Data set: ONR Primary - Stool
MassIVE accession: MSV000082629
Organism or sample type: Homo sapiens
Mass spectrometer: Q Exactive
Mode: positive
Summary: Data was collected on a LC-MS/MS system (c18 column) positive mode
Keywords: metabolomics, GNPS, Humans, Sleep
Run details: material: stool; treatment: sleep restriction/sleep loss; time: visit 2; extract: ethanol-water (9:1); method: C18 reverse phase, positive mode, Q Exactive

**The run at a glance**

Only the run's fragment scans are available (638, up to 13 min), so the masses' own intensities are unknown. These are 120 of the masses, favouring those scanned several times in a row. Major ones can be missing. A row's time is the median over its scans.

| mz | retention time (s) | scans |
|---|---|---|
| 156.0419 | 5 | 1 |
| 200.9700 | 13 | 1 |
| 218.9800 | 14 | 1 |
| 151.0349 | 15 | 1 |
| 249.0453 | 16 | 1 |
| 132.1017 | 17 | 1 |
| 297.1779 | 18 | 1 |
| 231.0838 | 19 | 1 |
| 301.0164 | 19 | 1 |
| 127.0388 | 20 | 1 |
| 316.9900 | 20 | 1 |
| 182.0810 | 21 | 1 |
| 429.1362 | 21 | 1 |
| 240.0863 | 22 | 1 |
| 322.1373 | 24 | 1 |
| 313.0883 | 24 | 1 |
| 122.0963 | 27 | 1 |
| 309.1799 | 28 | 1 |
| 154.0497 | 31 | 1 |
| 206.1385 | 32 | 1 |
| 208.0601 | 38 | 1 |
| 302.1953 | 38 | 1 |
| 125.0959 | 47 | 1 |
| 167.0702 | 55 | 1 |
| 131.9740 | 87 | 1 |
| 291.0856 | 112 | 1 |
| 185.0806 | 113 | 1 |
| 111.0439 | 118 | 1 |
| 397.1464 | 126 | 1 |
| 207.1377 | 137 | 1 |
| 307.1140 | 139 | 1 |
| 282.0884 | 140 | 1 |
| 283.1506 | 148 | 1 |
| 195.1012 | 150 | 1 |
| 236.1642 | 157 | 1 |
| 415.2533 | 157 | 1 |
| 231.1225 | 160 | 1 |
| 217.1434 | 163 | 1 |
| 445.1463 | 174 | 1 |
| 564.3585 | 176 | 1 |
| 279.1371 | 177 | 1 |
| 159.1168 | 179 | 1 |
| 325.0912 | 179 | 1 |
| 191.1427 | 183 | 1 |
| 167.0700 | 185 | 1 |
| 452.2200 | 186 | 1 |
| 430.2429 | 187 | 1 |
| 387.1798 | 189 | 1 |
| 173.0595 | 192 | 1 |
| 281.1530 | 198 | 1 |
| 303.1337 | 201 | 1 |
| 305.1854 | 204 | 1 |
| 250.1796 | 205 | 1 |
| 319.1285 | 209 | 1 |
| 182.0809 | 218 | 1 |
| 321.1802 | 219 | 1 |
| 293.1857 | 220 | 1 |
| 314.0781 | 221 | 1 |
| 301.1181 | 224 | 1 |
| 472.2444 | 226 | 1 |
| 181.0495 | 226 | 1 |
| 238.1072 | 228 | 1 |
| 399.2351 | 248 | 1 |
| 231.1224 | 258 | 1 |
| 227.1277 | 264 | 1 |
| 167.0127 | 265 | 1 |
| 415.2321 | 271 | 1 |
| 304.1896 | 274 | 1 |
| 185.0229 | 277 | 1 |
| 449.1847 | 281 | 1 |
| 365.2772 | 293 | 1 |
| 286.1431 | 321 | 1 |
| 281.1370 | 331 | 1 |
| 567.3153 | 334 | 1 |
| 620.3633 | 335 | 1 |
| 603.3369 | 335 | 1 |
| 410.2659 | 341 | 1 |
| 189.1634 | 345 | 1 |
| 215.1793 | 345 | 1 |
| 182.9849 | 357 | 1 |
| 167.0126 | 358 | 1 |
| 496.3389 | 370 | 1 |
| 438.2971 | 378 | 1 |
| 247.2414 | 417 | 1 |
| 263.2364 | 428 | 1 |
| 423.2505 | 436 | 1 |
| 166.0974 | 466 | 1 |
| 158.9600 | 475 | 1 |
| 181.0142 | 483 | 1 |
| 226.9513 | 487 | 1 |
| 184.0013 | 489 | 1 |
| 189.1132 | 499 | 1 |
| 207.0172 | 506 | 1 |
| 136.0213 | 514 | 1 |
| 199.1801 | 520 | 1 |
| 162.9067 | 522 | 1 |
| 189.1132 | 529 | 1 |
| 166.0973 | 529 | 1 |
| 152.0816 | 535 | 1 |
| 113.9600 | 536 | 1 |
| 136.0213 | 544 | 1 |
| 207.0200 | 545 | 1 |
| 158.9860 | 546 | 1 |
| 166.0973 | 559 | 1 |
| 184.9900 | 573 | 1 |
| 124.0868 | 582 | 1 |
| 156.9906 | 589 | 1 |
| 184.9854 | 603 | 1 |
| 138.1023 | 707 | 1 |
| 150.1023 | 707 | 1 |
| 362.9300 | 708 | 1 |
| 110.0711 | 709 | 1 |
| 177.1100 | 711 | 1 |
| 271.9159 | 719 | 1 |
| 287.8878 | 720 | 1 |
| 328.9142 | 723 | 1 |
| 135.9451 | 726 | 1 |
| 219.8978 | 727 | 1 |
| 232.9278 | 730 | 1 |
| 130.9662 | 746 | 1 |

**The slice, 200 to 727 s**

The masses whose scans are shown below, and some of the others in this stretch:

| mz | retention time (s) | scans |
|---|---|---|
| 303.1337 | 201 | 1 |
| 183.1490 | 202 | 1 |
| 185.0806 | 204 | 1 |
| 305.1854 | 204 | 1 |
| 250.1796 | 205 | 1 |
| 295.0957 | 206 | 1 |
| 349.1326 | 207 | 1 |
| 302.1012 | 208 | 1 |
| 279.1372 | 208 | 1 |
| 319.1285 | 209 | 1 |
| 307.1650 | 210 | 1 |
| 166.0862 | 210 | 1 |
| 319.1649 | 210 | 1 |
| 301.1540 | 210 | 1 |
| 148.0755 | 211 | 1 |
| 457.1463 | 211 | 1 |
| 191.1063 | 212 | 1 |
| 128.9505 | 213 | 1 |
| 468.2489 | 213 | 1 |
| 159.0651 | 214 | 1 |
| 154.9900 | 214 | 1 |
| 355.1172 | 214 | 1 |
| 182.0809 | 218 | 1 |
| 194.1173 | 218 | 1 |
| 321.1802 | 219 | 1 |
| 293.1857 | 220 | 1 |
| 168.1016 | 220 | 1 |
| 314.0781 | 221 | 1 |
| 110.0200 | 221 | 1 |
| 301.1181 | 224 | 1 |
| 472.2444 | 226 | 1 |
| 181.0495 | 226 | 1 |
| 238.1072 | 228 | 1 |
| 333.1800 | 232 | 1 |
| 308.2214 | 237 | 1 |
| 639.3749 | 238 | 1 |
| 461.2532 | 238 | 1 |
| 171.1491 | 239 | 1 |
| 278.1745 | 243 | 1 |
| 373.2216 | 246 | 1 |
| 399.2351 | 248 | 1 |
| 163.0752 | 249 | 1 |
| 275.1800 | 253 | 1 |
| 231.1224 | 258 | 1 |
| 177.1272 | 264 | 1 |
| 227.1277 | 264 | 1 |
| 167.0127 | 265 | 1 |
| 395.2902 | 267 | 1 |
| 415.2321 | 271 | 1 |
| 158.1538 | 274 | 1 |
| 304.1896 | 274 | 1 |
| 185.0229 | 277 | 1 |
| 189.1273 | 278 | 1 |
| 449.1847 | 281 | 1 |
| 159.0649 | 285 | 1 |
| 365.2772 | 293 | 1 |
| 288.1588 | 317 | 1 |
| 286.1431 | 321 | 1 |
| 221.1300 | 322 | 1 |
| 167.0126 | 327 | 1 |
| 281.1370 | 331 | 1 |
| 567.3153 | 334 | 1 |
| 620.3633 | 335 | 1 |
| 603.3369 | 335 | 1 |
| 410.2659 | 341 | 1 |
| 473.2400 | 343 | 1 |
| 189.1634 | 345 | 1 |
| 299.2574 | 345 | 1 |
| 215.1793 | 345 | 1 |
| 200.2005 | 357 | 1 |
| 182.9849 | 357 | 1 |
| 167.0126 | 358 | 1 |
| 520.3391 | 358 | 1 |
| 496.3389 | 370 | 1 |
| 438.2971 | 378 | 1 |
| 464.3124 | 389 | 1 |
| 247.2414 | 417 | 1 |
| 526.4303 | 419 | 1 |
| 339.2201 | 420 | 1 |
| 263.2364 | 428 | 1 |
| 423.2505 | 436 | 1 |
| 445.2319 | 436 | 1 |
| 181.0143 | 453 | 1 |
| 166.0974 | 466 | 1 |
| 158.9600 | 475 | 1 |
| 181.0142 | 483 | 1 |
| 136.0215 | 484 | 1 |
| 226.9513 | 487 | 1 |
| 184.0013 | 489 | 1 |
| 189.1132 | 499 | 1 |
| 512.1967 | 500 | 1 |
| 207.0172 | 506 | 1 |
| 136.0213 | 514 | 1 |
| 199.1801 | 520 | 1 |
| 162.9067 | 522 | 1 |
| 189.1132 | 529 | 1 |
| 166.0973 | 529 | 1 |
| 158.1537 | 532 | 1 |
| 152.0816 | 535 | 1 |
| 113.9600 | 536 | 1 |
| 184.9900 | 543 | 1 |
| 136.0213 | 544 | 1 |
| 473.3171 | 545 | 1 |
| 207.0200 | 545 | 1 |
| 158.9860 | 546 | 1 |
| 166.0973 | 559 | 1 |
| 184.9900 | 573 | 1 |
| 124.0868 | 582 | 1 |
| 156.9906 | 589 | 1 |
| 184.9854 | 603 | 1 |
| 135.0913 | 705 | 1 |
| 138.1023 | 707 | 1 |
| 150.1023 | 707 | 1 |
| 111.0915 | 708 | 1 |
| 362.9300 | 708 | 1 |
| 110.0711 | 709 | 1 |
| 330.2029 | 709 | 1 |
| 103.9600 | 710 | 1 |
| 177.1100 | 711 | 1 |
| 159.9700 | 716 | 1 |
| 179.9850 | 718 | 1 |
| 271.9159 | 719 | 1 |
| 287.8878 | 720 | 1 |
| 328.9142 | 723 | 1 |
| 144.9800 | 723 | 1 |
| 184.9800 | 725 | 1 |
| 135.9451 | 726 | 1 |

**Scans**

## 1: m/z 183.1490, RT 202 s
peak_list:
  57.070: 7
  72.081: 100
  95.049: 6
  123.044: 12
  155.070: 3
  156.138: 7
Likely formula C10H18N2O ([M+H]+, ion C10H19N2O+).
Peak assignments: 156.138 = C9H18NO+ (HCN lost); 95.049 = C6H7O+ (C4H12N2 lost); 72.081 = C4H10N+; 57.070 = C4H9+

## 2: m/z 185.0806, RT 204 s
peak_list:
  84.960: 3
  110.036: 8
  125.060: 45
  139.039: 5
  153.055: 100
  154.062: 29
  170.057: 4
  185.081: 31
Neutral formula C9H12O4 ([M+H]+); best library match 3,4,5-Trimethoxyphenol, SMILES c1(OC)c(OC)cc(O)cc1OC. Class: Benzenoids > Phenols.
Peak assignments: 185.081 = C9H13O4+ precursor; 154.062 = C8H10O3+•; 153.055 = C8H9O3+ (CH4O lost); 139.039 = C7H7O3+ (C2H6O lost); 125.060 = C7H9O2+ (C2H4O2 lost)

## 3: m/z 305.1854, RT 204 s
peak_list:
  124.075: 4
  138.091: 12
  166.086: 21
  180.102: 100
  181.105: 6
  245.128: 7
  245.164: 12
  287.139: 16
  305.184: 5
Composition C17H25N2O3+; not identified further.
Peak assignments: 305.184 = C17H25N2O3+ precursor; 245.164 = C15H21N2O+ (C2H4O2 lost); 245.128 = C14H17N2O2+ (C3H8O lost); 180.102 = C10H14NO2+; 166.086 = C9H12NO2+; 138.091 = C8H12NO+

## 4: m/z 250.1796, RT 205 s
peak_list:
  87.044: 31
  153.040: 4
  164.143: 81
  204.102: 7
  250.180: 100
Likely formula C15H23NO2 ([M+H]+, ion C15H24NO2+).
Peak assignments: 250.180 = C15H24NO2+ precursor; 164.143 = C11H18N+ (C4H6O2 lost); 87.044 = C4H7O2+

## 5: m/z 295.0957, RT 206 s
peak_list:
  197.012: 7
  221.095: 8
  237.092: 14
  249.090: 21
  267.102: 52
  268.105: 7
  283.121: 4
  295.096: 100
Composition C18H15O4+; not identified further.
Peak assignments: 295.096 = C18H15O4+ precursor; 267.102 = C17H15O3+ (CO lost); 249.090 = C17H13O2+ (CH2O2 lost); 221.095 = C16H13O+ (C2H2O3 lost)

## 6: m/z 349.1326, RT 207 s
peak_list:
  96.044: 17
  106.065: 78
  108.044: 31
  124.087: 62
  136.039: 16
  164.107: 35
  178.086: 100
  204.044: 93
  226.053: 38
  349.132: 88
Tentatively Cc1cc(C)nc(NS(=O)(=O)c2ccc(NC(=O)C(C)C)cc2)n1 or a related isomer (C16H20N4O3S, [M+H]+). Likely class: Benzene and substituted derivatives.
Peak assignments: 349.132 = C16H21N4O3S+ precursor; 226.053 = C10H12NO3S+; 178.086 = C10H12NO2+; 164.107 = C10H14NO+; 136.039 = C7H6NO2+; 124.087 = C6H10N3+; 108.044 = C6H6NO+; 106.065 = C7H8N+; 96.044 = C5H6NO+

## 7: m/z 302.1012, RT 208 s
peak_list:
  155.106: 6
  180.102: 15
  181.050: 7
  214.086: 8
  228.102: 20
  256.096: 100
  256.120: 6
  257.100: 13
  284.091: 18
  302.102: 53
Tentative composition C16H16NO5+.
Peak assignments: 302.102 = C16H16NO5+ precursor; 284.091 = C16H14NO4+ (H2O lost); 256.096 = C15H14NO3+ (CH2O2 lost); 228.102 = C14H14NO2+ (C2H2O3 lost); 214.086 = C13H12NO2+ (C3H4O3 lost); 181.050 = C9H9O4+

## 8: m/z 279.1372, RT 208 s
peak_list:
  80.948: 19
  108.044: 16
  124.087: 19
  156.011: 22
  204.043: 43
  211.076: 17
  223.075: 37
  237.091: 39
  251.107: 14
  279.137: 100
Likely formula C19H18O2 ([M+H]+, ion C19H19O2+).
Peak assignments: 279.137 = C19H19O2+ precursor; 251.107 = C17H15O2+ (C2H4 lost); 237.091 = C16H13O2+ (C3H6 lost); 223.075 = C15H11O2+ (C4H8 lost); 211.076 = C14H11O2+ (C5H8 lost)
Structure candidates for C19H18O2 [M+H]+, most likely first: 0.26 Oc1ccc2cc1-c1cc(ccc1O)CCC=CC=CC2; 0.74 something else

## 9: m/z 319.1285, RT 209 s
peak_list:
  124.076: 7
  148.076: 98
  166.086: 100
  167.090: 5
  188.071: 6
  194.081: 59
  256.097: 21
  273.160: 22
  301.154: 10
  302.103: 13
Tentative composition C16H19N2O5+.
Peak assignments: 302.103 = C16H16NO5+ (NH3 lost); 256.097 = C15H14NO3+ (CH5NO2 lost); 194.081 = C10H12NO3+; 188.071 = C11H10NO2+; 166.086 = C9H12NO2+; 148.076 = C9H10NO+; 124.076 = C7H10NO+

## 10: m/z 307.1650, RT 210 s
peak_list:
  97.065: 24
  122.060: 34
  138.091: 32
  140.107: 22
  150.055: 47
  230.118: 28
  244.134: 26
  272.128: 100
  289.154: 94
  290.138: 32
Composition C16H23N2O4+; not identified further.
Peak assignments: 290.138 = C16H20NO4+ (NH3 lost); 289.154 = C16H21N2O3+ (H2O lost); 272.128 = C16H18NO3+ (H2O + NH3 lost); 244.134 = C15H18NO2+ (CH5NO2 lost); 230.118 = C14H16NO2+ (C2H7NO2 lost); 150.055 = C8H8NO2+; 140.107 = C8H14NO+; 138.091 = C8H12NO+; 122.060 = C7H8NO+; 97.065 = C6H9O+

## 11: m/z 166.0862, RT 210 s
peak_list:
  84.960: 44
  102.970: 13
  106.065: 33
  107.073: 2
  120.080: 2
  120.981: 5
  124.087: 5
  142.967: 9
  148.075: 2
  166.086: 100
Likely formula C9H11NO2 ([M+H]+, ion C9H12NO2+).

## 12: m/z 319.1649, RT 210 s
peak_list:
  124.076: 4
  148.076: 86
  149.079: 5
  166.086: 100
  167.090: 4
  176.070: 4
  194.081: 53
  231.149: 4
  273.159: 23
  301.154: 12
Likely formula C17H22N2O4 ([M+H]+, ion C17H23N2O4+).
Peak assignments: 301.154 = C17H21N2O3+ (H2O lost); 273.159 = C16H21N2O2+ (CH2O2 lost); 231.149 = C14H19N2O+ (C3H4O3 lost); 194.081 = C10H12NO3+; 166.086 = C9H12NO2+; 148.076 = C9H10NO+; 124.076 = C7H10NO+

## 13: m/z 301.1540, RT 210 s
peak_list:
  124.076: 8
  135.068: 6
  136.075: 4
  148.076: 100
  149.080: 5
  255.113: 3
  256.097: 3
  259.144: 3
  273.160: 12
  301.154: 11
Appears at about the same time as scan 12, and the two masses fit one molecule, C17H22N2O4, as [M+H]+ there and [M+H-H2O]+ here. That would make the ion C17H21N2O3+.
Peak assignments: 301.154 = C17H21N2O3+ precursor; 273.160 = C16H21N2O2+ (CO lost); 148.076 = C9H10NO+; 124.076 = C7H10NO+

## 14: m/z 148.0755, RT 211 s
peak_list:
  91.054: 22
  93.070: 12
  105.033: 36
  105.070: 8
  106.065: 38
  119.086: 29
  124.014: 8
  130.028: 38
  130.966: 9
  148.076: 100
Composition C9H10NO+; not identified further.
Peak assignments: 148.076 = C9H10NO+ precursor; 106.065 = C7H8N+ (C2H2O lost); 105.070 = C8H9+ (HNCO lost); 105.033 = C7H5O+ (C2H5N lost); 93.070 = C7H9+ (C2HNO lost); 91.054 = C7H7+ (C2H3NO lost)
Structure candidates, most likely first: 0.11 3-amino-3-phenylpropionic acid, NC(CC(=O)O)c1ccccc1 as [M+H-H2O]+; 0.04 3-hydroxy-3-phenylpropionitrile, N#CCC(O)c1ccccc1 as [M+H]+; 0.85 something else

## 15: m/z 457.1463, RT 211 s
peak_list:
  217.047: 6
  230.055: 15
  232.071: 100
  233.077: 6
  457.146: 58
Likely formula C22H26O9 ([M+Na]+, ion C22H26NaO9+).
Peak assignments: 457.146 = C22H26NaO9+ precursor; 232.071 = C11H13NaO4+•; 230.055 = C11H11NaO4+•; 217.047 = C10H10NaO4+
Structure candidates for C22H26O9 [M+Na]+, most likely first: 0.12 COc1cc(C(=O)C(CO)Oc2c(OC)cc(C=CCO)cc2OC)cc(OC)c1O (in silico); 0.05 COc1cc(C(O)C(CO)Oc2c(OC)cc(C=CCO)cc2OC)cc2c1OCO2 (in silico); 0.83 something else

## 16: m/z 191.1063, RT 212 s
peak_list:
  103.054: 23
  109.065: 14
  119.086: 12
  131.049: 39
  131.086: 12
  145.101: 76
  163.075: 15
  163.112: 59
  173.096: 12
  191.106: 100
Composition C12H15O2+; not identified further.
Peak assignments: 191.106 = C12H15O2+ precursor; 173.096 = C12H13O+ (H2O lost); 163.112 = C11H15O+ (CO lost); 163.075 = C10H11O2+ (C2H4 lost); 145.101 = C11H13+ (CH2O2 lost); 131.086 = C10H11+ (C2H4O2 lost); 131.049 = C9H7O+ (C3H8O lost); 119.086 = C9H11+ (C3H4O2 lost); 109.065 = C7H9O+ (C5H6O lost); 103.054 = C8H7+ (C4H8O2 lost)

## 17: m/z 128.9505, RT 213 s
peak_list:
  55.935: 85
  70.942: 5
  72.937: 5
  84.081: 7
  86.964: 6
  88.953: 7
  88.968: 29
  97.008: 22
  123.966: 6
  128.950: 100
Reads as inorganic or metal-containing ion.

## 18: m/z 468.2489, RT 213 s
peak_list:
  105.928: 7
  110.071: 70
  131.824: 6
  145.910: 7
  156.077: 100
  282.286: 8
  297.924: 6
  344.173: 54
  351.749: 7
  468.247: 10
Formula candidates: C26H34N3O5+ 0.43. Small ions: 156.077 C6H10N3O2+, 110.071 C5H8N3+. Possible markers: 110.071 (histidine immonium).

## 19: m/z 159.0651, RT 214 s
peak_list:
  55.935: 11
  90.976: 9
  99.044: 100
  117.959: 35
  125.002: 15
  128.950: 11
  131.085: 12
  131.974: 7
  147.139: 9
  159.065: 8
Likely formula C7H10O4 ([M+H]+, ion C7H11O4+).
Peak assignments: 159.065 = C7H11O4+ precursor; 99.044 = C5H7O2+ (C2H4O2 lost)
Structure candidates for C7H10O4 [M+H]+, most likely first: 0.09 [(2R,3S)-2-methyl-5-oxooxolan-3-yl] acetate, CC(=O)OC1CC(=O)OC1C; 0.06 4,6-dioxoheptanoic acid, CC(=O)CC(=O)CCC(=O)O; 0.03 methyl 2-methyl-5-oxooxolane-2-carboxylate, COC(=O)C1(C)CCC(=O)O1; 0.82 something else

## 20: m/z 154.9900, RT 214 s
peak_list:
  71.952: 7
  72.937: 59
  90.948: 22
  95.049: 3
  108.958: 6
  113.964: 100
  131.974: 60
Reads as inorganic or metal-containing ion.

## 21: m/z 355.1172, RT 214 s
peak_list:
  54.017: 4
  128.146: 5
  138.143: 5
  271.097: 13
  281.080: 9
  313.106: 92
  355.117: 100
Composition C20H19O6+; not identified further.
Peak assignments: 355.117 = C20H19O6+ precursor; 313.106 = C18H17O5+ (C2H2O lost); 281.080 = C17H13O4+ (C3H6O2 lost); 271.097 = C16H15O4+ (C4H4O2 lost)
Structure candidates for C20H18O6 [M+H]+, most likely first: 0.10 Triacetyl resveratrol, CC(=O)Oc1ccc(C=Cc2cc(OC(C)=O)cc(OC(C)=O)c2)cc1; 0.07 COc1cc(C=CC=O)cc(-c2cc(C=CC=O)cc(OC)c2O)c1O; 0.04 COc1cc(-c2oc3c(OC)cc(C=CCO)cc3c2C=O)ccc1O; 0.79 something else

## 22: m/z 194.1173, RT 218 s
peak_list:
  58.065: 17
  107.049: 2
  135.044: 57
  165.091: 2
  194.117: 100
Likely formula C11H16NO2 ([M]+, ion C11H16NO2+).
Peak assignments: 194.117 = C11H16NO2+ precursor; 135.044 = C8H7O2+ (C3H9N lost); 58.065 = C3H8N+
Structure candidates for C11H16NO2 [M]+, most likely first: 0.53 (4-carboxyphenyl)methyl-trimethylazanium, C[N+](C)(C)Cc1ccc(C(=O)O)cc1; 0.06 (3-carboxyphenyl)methyl-trimethylazanium, C[N+](C)(C)Cc1cccc(C(=O)O)c1; 0.41 something else

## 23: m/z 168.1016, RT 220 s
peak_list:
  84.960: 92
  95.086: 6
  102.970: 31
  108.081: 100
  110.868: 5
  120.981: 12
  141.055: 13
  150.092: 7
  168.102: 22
Composition C9H14NO2+; not identified further. This scan alone may not settle the call.

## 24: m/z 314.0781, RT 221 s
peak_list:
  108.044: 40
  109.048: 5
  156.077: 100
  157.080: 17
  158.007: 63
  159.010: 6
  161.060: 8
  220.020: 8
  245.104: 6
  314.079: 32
Small ions: 156.077 C6H10N3O2+, 108.044 C6H6NO+.

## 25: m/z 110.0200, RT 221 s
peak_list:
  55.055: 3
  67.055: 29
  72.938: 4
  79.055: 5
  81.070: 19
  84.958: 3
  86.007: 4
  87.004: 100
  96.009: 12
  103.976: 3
No annotation.

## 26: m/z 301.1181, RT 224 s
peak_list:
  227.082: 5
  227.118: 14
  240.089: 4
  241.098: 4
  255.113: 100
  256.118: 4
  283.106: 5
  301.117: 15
Likely formula C16H16N2O4 ([M+H]+, ion C16H17N2O4+).
Peak assignments: 301.117 = C16H17N2O4+ precursor; 255.113 = C15H15N2O2+ (CH2O2 lost); 227.118 = C14H15N2O+ (C2H2O3 lost); 227.082 = C13H11N2O2+ (C3H6O2 lost)
Structure candidates for C16H16N2O4 [M+H]+, most likely first: 0.05 C=CC1=C(C)C(=CC2=C(C)C(=CCC(=O)O)C(=O)N2)NC1=O (in silico); 0.05 C=CC1=C(C)C(=O)NC1=CC1=C(C)C(=CCC(=O)O)C(=O)N1 (in silico); 0.90 something else

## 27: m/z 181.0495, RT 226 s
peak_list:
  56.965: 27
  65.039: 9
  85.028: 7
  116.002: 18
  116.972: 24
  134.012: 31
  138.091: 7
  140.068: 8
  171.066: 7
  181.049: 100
Composition C9H9O4+; not identified further. This scan alone may not settle the call.

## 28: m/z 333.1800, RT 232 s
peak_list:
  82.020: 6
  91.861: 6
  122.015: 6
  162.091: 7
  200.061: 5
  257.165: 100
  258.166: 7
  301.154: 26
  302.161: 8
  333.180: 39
Tentative composition C18H25N2O4+.
Peak assignments: 333.180 = C18H25N2O4+ precursor; 301.154 = C17H21N2O3+ (CH4O lost); 257.165 = C16H21N2O+ (C2H4O3 lost); 162.091 = C10H12NO+

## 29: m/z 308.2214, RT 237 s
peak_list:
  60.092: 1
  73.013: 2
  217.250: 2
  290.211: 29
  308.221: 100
Likely formula C18H29NO3 ([M+H]+, ion C18H30NO3+).
Peak assignments: 308.221 = C18H30NO3+ precursor; 290.211 = C18H28NO2+ (H2O lost)
Structure candidates for C18H29NO3 [M+H]+, most likely first: 0.24 O=C(O)CC1(CN2CC3(CCCCC3)CC2=O)CCCCC1; 0.76 something else

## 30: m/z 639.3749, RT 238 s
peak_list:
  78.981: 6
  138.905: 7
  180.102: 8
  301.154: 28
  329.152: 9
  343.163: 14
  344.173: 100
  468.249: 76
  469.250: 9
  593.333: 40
Tentative composition C35H51N4O7+. Likely class: Tetrapyrroles and derivatives.
Peak assignments: 593.333 = C33H45N4O6+ (C2H6O lost); 468.249 = C26H34N3O5+; 344.173 = C19H24N2O4+•; 343.163 = C16H25NO7+•; 301.154 = C17H21N2O3+; 180.102 = C10H14NO2+

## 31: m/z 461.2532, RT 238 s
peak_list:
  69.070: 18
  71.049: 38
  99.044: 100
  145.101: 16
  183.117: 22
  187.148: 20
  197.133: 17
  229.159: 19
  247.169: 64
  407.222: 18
Likely formula C26H36O7 ([M+H]+, ion C26H37O7+).
Peak assignments: 407.222 = C26H31O4+ (3 H2O lost); 247.169 = C16H23O2+; 229.159 = C16H21O+; 197.133 = C15H17+; 187.148 = C14H19+; 183.117 = C14H15+; 145.101 = C11H13+; 99.044 = C5H7O2+; 71.049 = C4H7O+; 69.070 = C5H9+

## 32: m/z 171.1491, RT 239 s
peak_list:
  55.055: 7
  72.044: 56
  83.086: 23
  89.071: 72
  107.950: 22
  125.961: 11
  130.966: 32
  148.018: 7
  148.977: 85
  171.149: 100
Tentative composition C9H19N2O+.
Peak assignments: 171.149 = C9H19N2O+ precursor; 89.071 = C3H9N2O+ (C6H10 lost); 83.086 = C6H11+ (C3H8N2O lost); 72.044 = C3H6NO+ (C6H13N lost); 55.055 = C4H7+

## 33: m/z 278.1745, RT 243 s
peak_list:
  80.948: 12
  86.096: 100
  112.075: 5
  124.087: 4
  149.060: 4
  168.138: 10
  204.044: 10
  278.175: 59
Likely O=C(CCCCc1ccc(O)c(O)c1)N1CCCCC1 (C16H23NO3, [M+H]+). Likely class: Piperidines.
Peak assignments: 278.175 = C16H24NO3+ precursor; 168.138 = C10H18NO+ (piece *CCCCC(=O)N1CCCCC1); 112.075 = C6H10NO+ (piece *C(=O)N1CCCCC1); 86.096 = C5H12N+ (piece *N1CCCCC1)
Structure candidates for C16H23NO3 [M+H]+, most likely first: 0.77 O=C(CCCCc1ccc(O)c(O)c1)N1CCCCC1; 0.23 something else

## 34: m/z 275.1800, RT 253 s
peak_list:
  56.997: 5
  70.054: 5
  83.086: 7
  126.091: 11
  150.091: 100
Small ions: 126.091 C7H12NO+, 83.086 C6H11+, 56.997 C2HO2+.

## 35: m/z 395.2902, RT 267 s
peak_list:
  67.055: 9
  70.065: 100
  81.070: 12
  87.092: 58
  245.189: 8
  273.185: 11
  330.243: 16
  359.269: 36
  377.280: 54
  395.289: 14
Likely formula C22H38N2O4 ([M+H]+, ion C22H39N2O4+).
Peak assignments: 395.289 = C22H39N2O4+ precursor; 377.280 = C22H37N2O3+ (H2O lost); 359.269 = C22H35N2O2+ (2 H2O lost); 330.243 = C21H32NO2+; 87.092 = C4H11N2+; 81.070 = C6H9+; 70.065 = C4H8N+; 67.055 = C5H7+

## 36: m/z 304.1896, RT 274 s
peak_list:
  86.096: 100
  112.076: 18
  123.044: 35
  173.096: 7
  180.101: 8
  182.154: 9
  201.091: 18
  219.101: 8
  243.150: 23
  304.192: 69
Composition C18H26NO3+; not identified further.
Peak assignments: 304.192 = C18H26NO3+ precursor; 219.101 = C13H15O3+ (C5H11N lost); 201.091 = C13H13O2+; 182.154 = C11H20NO+; 180.101 = C10H14NO2+; 173.096 = C12H13O+; 123.044 = C7H7O2+; 112.076 = C6H10NO+; 86.096 = C5H12N+

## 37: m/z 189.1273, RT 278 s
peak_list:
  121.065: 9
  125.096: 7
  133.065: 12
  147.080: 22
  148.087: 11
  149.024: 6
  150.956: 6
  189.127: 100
Composition C13H17O+; not identified further. This scan alone may not settle the call.
Peak assignments: 189.127 = C13H17O+ precursor; 147.080 = C10H11O+ (C3H6 lost); 133.065 = C9H9O+ (C4H8 lost); 125.096 = C8H13O+ (C5H4 lost); 121.065 = C8H9O+ (C5H8 lost)

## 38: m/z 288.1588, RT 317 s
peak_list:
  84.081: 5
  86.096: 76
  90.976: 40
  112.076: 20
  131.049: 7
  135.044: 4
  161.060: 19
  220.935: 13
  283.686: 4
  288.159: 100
Tentatively Piperanine, O=C(C=CCCc1ccc2c(c1)OCO2)N1CCCCC1 or a related isomer (C17H21NO3, [M+H]+). Likely class: Benzodioxoles.
Peak assignments: 288.159 = C17H22NO3+ precursor; 161.060 = C10H9O2+; 135.044 = C8H7O2+; 131.049 = C9H7O+; 112.076 = C6H10NO+; 86.096 = C5H12N+; 84.081 = C5H10N+

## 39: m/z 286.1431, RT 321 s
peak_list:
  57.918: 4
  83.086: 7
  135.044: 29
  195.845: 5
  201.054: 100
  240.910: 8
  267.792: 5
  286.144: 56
Composition C17H20NO3+; not identified further. Likely class: Benzodioxoles.
Peak assignments: 286.144 = C17H20NO3+ precursor; 201.054 = C12H9O3+ (C5H11N lost); 135.044 = C8H7O2+; 83.086 = C6H11+

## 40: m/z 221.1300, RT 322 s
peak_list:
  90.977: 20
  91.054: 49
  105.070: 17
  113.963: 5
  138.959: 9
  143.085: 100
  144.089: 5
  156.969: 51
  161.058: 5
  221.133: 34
Composition C15H18Na+; not identified further. Another ion of the same compound would help confirm this.
Peak assignments: 143.085 = C11H11+ (C4H7Na lost); 105.070 = C8H9+; 91.054 = C7H7+

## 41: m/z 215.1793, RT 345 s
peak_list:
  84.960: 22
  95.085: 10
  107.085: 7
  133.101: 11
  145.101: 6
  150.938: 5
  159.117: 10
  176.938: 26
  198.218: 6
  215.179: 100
Composition C16H23+; not identified further. This scan alone may not settle the call.

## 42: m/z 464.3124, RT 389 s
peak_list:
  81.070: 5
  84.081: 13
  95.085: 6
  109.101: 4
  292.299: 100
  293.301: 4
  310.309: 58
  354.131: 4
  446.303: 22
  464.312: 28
Lipid LPE O-18:2 (C23H46NO6P, [M+H]+); chains and positions are not fixed.
Peak assignments: 464.312 = C23H47NO6P+ precursor; 446.303 = C23H45NO5P+ (H2O lost); 310.309 = C20H40NO+; 292.299 = C20H38N+; 109.101 = C8H13+; 95.085 = C7H11+; 84.081 = C5H10N+; 81.070 = C6H9+

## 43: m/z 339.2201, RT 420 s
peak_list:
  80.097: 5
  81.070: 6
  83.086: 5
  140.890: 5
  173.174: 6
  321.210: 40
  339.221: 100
Neutral losses: H2O to 321.210. Small ions: 83.086 C6H11+, 81.070 C6H9+.

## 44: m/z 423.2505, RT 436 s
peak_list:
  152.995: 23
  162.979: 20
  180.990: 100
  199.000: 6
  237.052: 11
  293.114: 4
Tentatively dibutyl 2-dibutoxyphosphorylbutanedioate, CCCCOC(=O)CC(C(=O)OCCCC)P(=O)(OCCCC)OCCCC (C20H39O7P, [M+H]+).
Peak assignments: 293.114 = C12H22O6P+; 237.052 = C8H14O6P+; 199.000 = C4H8O7P+; 180.990 = C4H6O6P+; 162.979 = C4H4O5P+; 152.995 = C3H6O5P+
Structure candidates for C20H39O7P [M+H]+, most likely first: 0.62 dibutyl 2-dibutoxyphosphorylbutanedioate, CCCCOC(=O)CC(C(=O)OCCCC)P(=O)(OCCCC)OCCCC; 0.38 something else

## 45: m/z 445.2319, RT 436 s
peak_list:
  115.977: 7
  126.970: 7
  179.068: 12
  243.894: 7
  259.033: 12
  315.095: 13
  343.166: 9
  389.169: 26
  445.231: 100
Comes out with scan 44, and together they fit one molecule, C20H39O7P, as [M+H]+ there and [M+Na]+ here. The ion is then C20H39NaO7P+.
Peak assignments: 445.231 = C20H39NaO7P+ precursor; 389.169 = C16H31NaO7P+ (C4H8 lost); 343.166 = C17H28O5P+; 259.033 = C8H13NaO6P+; 179.068 = C8H12NaO3+
Structure candidates for C20H39O7P [M+Na]+, most likely first: 0.53 dibutyl 2-dibutoxyphosphorylbutanedioate, CCCCOC(=O)CC(C(=O)OCCCC)P(=O)(OCCCC)OCCCC; 0.04 CC(C)COC(=O)CC(C(=O)OCC(C)C)P(=O)(OCC(C)C)OCC(C)C (in silico); 0.43 something else

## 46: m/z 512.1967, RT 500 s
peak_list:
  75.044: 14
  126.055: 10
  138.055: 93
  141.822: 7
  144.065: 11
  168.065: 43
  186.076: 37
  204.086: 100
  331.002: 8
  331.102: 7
Tentatively globo-H, CC(=O)NC1C(O)OC(CO)C(O)C1OC1OC(CO)C(O)C(O)C1OC1OC(C)C(O)C(O)C1O or a related isomer (C20H35NO15, [M+H-H2O]+). Likely class: Organooxygen compounds.
Peak assignments: 331.102 = C14H19O9+; 204.086 = C8H14NO5+; 186.076 = C8H12NO4+; 168.065 = C8H10NO3+; 144.065 = C6H10NO3+; 138.055 = C7H8NO2+; 126.055 = C6H8NO2+; 75.044 = C3H7O2+
Structure candidates for C20H35NO15 [M+H-H2O]+, most likely first: 0.31 globo-H, CC(=O)NC1C(O)OC(CO)C(O)C1OC1OC(CO)C(O)C(O)C1OC1OC(C)C(O)C(O)C1O; 0.08 Glycan Le-X Trisaccharide, CC(=O)NC1C(O)OC(CO)C(OC2OC(CO)C(O)C(O)C2O)C1OC1OC(C)C(O)C(O)C1O; 0.06 Glycan Le-A Trisaccharide, CC(=O)NC1C(O)OC(CO)C(OC2OC(C)C(O)C(O)C2O)C1OC1OC(CO)C(O)C(O)C1O; 0.55 something else

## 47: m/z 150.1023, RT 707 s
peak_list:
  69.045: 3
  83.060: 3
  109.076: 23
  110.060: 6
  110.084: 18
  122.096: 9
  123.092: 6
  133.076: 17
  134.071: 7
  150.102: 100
Composition C8H12N3+; not identified further.
Peak assignments: 150.102 = C8H12N3+ precursor; 134.071 = C7H8N3+ (CH4 lost); 133.076 = C8H9N2+ (NH3 lost); 123.092 = C7H11N2+ (HCN lost); 109.076 = C6H9N2+ (C2H3N lost); 83.060 = C4H7N2+ (C4H5N lost); 69.045 = C3H5N2+ (C5H7N lost)

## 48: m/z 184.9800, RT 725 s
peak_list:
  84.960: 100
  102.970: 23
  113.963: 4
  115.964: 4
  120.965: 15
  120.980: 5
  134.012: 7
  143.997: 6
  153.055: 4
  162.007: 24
Reads as inorganic or metal-containing ion.

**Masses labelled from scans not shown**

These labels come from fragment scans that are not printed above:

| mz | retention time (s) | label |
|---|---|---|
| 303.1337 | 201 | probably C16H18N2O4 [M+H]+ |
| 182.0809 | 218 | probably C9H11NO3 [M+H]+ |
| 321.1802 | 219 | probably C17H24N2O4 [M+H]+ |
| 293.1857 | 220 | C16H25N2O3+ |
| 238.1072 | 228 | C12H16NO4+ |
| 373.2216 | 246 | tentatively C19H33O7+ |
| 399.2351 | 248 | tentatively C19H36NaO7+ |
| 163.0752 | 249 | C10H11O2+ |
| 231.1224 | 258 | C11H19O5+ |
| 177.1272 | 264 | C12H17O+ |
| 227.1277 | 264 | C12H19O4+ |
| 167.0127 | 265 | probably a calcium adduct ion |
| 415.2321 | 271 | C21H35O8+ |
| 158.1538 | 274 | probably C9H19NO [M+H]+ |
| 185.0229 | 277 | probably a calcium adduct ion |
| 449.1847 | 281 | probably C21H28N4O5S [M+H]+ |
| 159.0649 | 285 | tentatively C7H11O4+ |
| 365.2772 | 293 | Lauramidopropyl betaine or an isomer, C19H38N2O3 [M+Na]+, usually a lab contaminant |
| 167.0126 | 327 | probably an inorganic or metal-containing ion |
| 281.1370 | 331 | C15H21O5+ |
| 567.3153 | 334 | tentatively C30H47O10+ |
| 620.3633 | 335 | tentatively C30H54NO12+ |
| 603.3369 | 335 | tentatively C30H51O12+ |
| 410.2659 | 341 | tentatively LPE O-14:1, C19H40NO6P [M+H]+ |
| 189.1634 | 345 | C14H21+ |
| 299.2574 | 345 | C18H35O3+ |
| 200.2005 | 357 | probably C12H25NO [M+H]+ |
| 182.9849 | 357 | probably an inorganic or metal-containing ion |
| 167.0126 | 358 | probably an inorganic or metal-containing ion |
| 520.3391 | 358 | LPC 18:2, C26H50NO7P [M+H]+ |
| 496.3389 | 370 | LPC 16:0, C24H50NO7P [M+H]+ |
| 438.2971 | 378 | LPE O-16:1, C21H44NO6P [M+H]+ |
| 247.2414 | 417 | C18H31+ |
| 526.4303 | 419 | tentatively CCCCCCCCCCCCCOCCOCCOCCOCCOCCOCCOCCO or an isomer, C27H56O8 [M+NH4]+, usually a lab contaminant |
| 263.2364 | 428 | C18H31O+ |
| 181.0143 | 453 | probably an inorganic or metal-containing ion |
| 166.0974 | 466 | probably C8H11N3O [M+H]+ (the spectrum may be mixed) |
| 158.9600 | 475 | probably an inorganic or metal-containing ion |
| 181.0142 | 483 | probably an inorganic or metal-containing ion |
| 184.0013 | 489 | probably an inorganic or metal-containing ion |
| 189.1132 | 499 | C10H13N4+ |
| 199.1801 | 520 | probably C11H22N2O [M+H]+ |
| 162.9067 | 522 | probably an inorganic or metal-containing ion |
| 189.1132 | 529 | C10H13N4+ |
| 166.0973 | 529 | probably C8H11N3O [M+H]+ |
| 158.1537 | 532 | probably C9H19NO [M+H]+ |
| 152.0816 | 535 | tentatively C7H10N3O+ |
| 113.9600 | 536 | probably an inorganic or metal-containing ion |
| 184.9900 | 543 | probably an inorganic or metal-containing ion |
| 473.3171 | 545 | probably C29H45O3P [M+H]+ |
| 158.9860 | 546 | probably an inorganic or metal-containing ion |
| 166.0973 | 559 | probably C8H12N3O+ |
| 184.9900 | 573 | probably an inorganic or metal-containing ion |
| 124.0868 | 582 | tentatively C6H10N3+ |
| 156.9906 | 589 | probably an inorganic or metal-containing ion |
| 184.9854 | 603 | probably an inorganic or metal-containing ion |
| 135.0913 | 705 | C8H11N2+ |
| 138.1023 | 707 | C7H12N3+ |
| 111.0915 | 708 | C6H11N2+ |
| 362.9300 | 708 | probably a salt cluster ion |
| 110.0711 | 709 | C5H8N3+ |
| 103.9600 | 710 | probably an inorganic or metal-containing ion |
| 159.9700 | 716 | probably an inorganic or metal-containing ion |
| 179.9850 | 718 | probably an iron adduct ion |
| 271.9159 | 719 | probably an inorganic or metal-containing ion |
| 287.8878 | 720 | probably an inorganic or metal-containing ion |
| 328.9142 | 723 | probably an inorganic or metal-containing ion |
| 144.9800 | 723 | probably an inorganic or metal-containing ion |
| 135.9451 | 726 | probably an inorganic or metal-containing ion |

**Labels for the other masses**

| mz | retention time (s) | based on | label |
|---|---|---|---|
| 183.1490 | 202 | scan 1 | probably C10H18N2O [M+H]+ |
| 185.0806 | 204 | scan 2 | putatively 3,4,5-Trimethoxyphenol, C9H12O4 [M+H]+ |
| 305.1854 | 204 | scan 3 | C17H25N2O3+ |
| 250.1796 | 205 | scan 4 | probably C15H23NO2 [M+H]+ |
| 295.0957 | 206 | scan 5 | C18H15O4+ |
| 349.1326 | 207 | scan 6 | tentatively Cc1cc(C)nc(NS(=O)(=O)c2ccc(NC(=O)C(C)C)cc2)n1 or an isomer, C16H20N4O3S [M+H]+ |
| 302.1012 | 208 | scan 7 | tentatively C16H16NO5+ |
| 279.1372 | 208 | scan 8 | probably C19H18O2 [M+H]+ |
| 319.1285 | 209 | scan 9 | tentatively C16H19N2O5+ |
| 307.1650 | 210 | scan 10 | C16H23N2O4+ |
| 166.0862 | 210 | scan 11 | probably C9H11NO2 [M+H]+ |
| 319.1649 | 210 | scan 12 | probably C17H22N2O4 [M+H]+ |
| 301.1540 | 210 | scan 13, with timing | probably [M+H-H2O]+ of the molecule that gives 319.1649 (C17H22N2O4) |
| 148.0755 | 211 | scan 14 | C9H10NO+ |
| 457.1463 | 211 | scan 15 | probably C22H26O9 [M+Na]+ |
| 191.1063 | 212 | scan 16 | C12H15O2+ |
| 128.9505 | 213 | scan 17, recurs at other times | probably an inorganic or metal-containing ion (perhaps background, or a peak's tail) |
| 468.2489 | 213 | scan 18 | unlabelled |
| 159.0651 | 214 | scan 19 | probably C7H10O4 [M+H]+ |
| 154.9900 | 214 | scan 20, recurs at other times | probably an inorganic or metal-containing ion (perhaps background, or a peak's tail) |
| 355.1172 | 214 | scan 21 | C20H19O6+ |
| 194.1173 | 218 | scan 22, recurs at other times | probably C11H16NO2 [M]+ (perhaps background, or a peak's tail) |
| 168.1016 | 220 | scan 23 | probably C9H14NO2+ |
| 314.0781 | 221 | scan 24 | unlabelled |
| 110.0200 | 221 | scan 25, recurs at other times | unlabelled (perhaps background, or a peak's tail) |
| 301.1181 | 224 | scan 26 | probably C16H16N2O4 [M+H]+ |
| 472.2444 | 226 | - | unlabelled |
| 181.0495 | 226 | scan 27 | probably C9H9O4+ |
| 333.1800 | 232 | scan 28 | tentatively C18H25N2O4+ |
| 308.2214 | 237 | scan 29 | probably C18H29NO3 [M+H]+ |
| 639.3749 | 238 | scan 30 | tentatively C35H51N4O7+ |
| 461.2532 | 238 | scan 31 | probably C26H36O7 [M+H]+ |
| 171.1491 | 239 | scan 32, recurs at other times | tentatively C9H19N2O+ (perhaps background, or a peak's tail) |
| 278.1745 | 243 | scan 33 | likely O=C(CCCCc1ccc(O)c(O)c1)N1CCCCC1, C16H23NO3 [M+H]+ |
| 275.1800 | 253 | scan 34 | unlabelled |
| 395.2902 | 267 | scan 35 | probably C22H38N2O4 [M+H]+ |
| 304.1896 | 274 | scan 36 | C18H26NO3+ |
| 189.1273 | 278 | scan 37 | probably C13H17O+ |
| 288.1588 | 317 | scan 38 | tentatively Piperanine or an isomer, C17H21NO3 [M+H]+ |
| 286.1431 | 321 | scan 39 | C17H20NO3+ |
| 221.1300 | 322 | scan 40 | probably C15H18Na+ |
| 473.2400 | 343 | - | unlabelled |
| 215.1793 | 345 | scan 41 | probably C16H23+ |
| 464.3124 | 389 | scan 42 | LPE O-18:2, C23H46NO6P [M+H]+ |
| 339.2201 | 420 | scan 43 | unlabelled |
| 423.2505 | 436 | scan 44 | tentatively dibutyl 2-dibutoxyphosphorylbutanedioate, C20H39O7P [M+H]+, usually a lab contaminant |
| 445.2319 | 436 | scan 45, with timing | probably [M+Na]+ of the molecule that gives 423.2505 (tentatively dibutyl 2-dibutoxyphosphorylbutanedioate), usually a lab contaminant |
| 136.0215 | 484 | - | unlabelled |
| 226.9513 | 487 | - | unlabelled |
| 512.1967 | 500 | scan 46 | tentatively globo-H or an isomer, C20H35NO15 [M+H-H2O]+ |
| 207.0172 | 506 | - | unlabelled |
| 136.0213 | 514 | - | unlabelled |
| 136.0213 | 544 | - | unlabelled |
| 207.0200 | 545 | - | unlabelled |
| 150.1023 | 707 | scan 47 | C8H12N3+ |
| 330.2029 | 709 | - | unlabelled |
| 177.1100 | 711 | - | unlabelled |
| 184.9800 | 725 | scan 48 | probably an inorganic or metal-containing ion |

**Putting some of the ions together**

- At 210 s, 2 masses probably come from one molecule, C17H22N2O4: 319.1649 [M+H]+ and 301.1540 [M+H-H2O]+.
- At 436 s, 2 masses probably come from one molecule, tentatively dibutyl 2-dibutoxyphosphorylbutanedioate (C20H39O7P), usually a lab contaminant: 423.2505 [M+H]+ and 445.2319 [M+Na]+.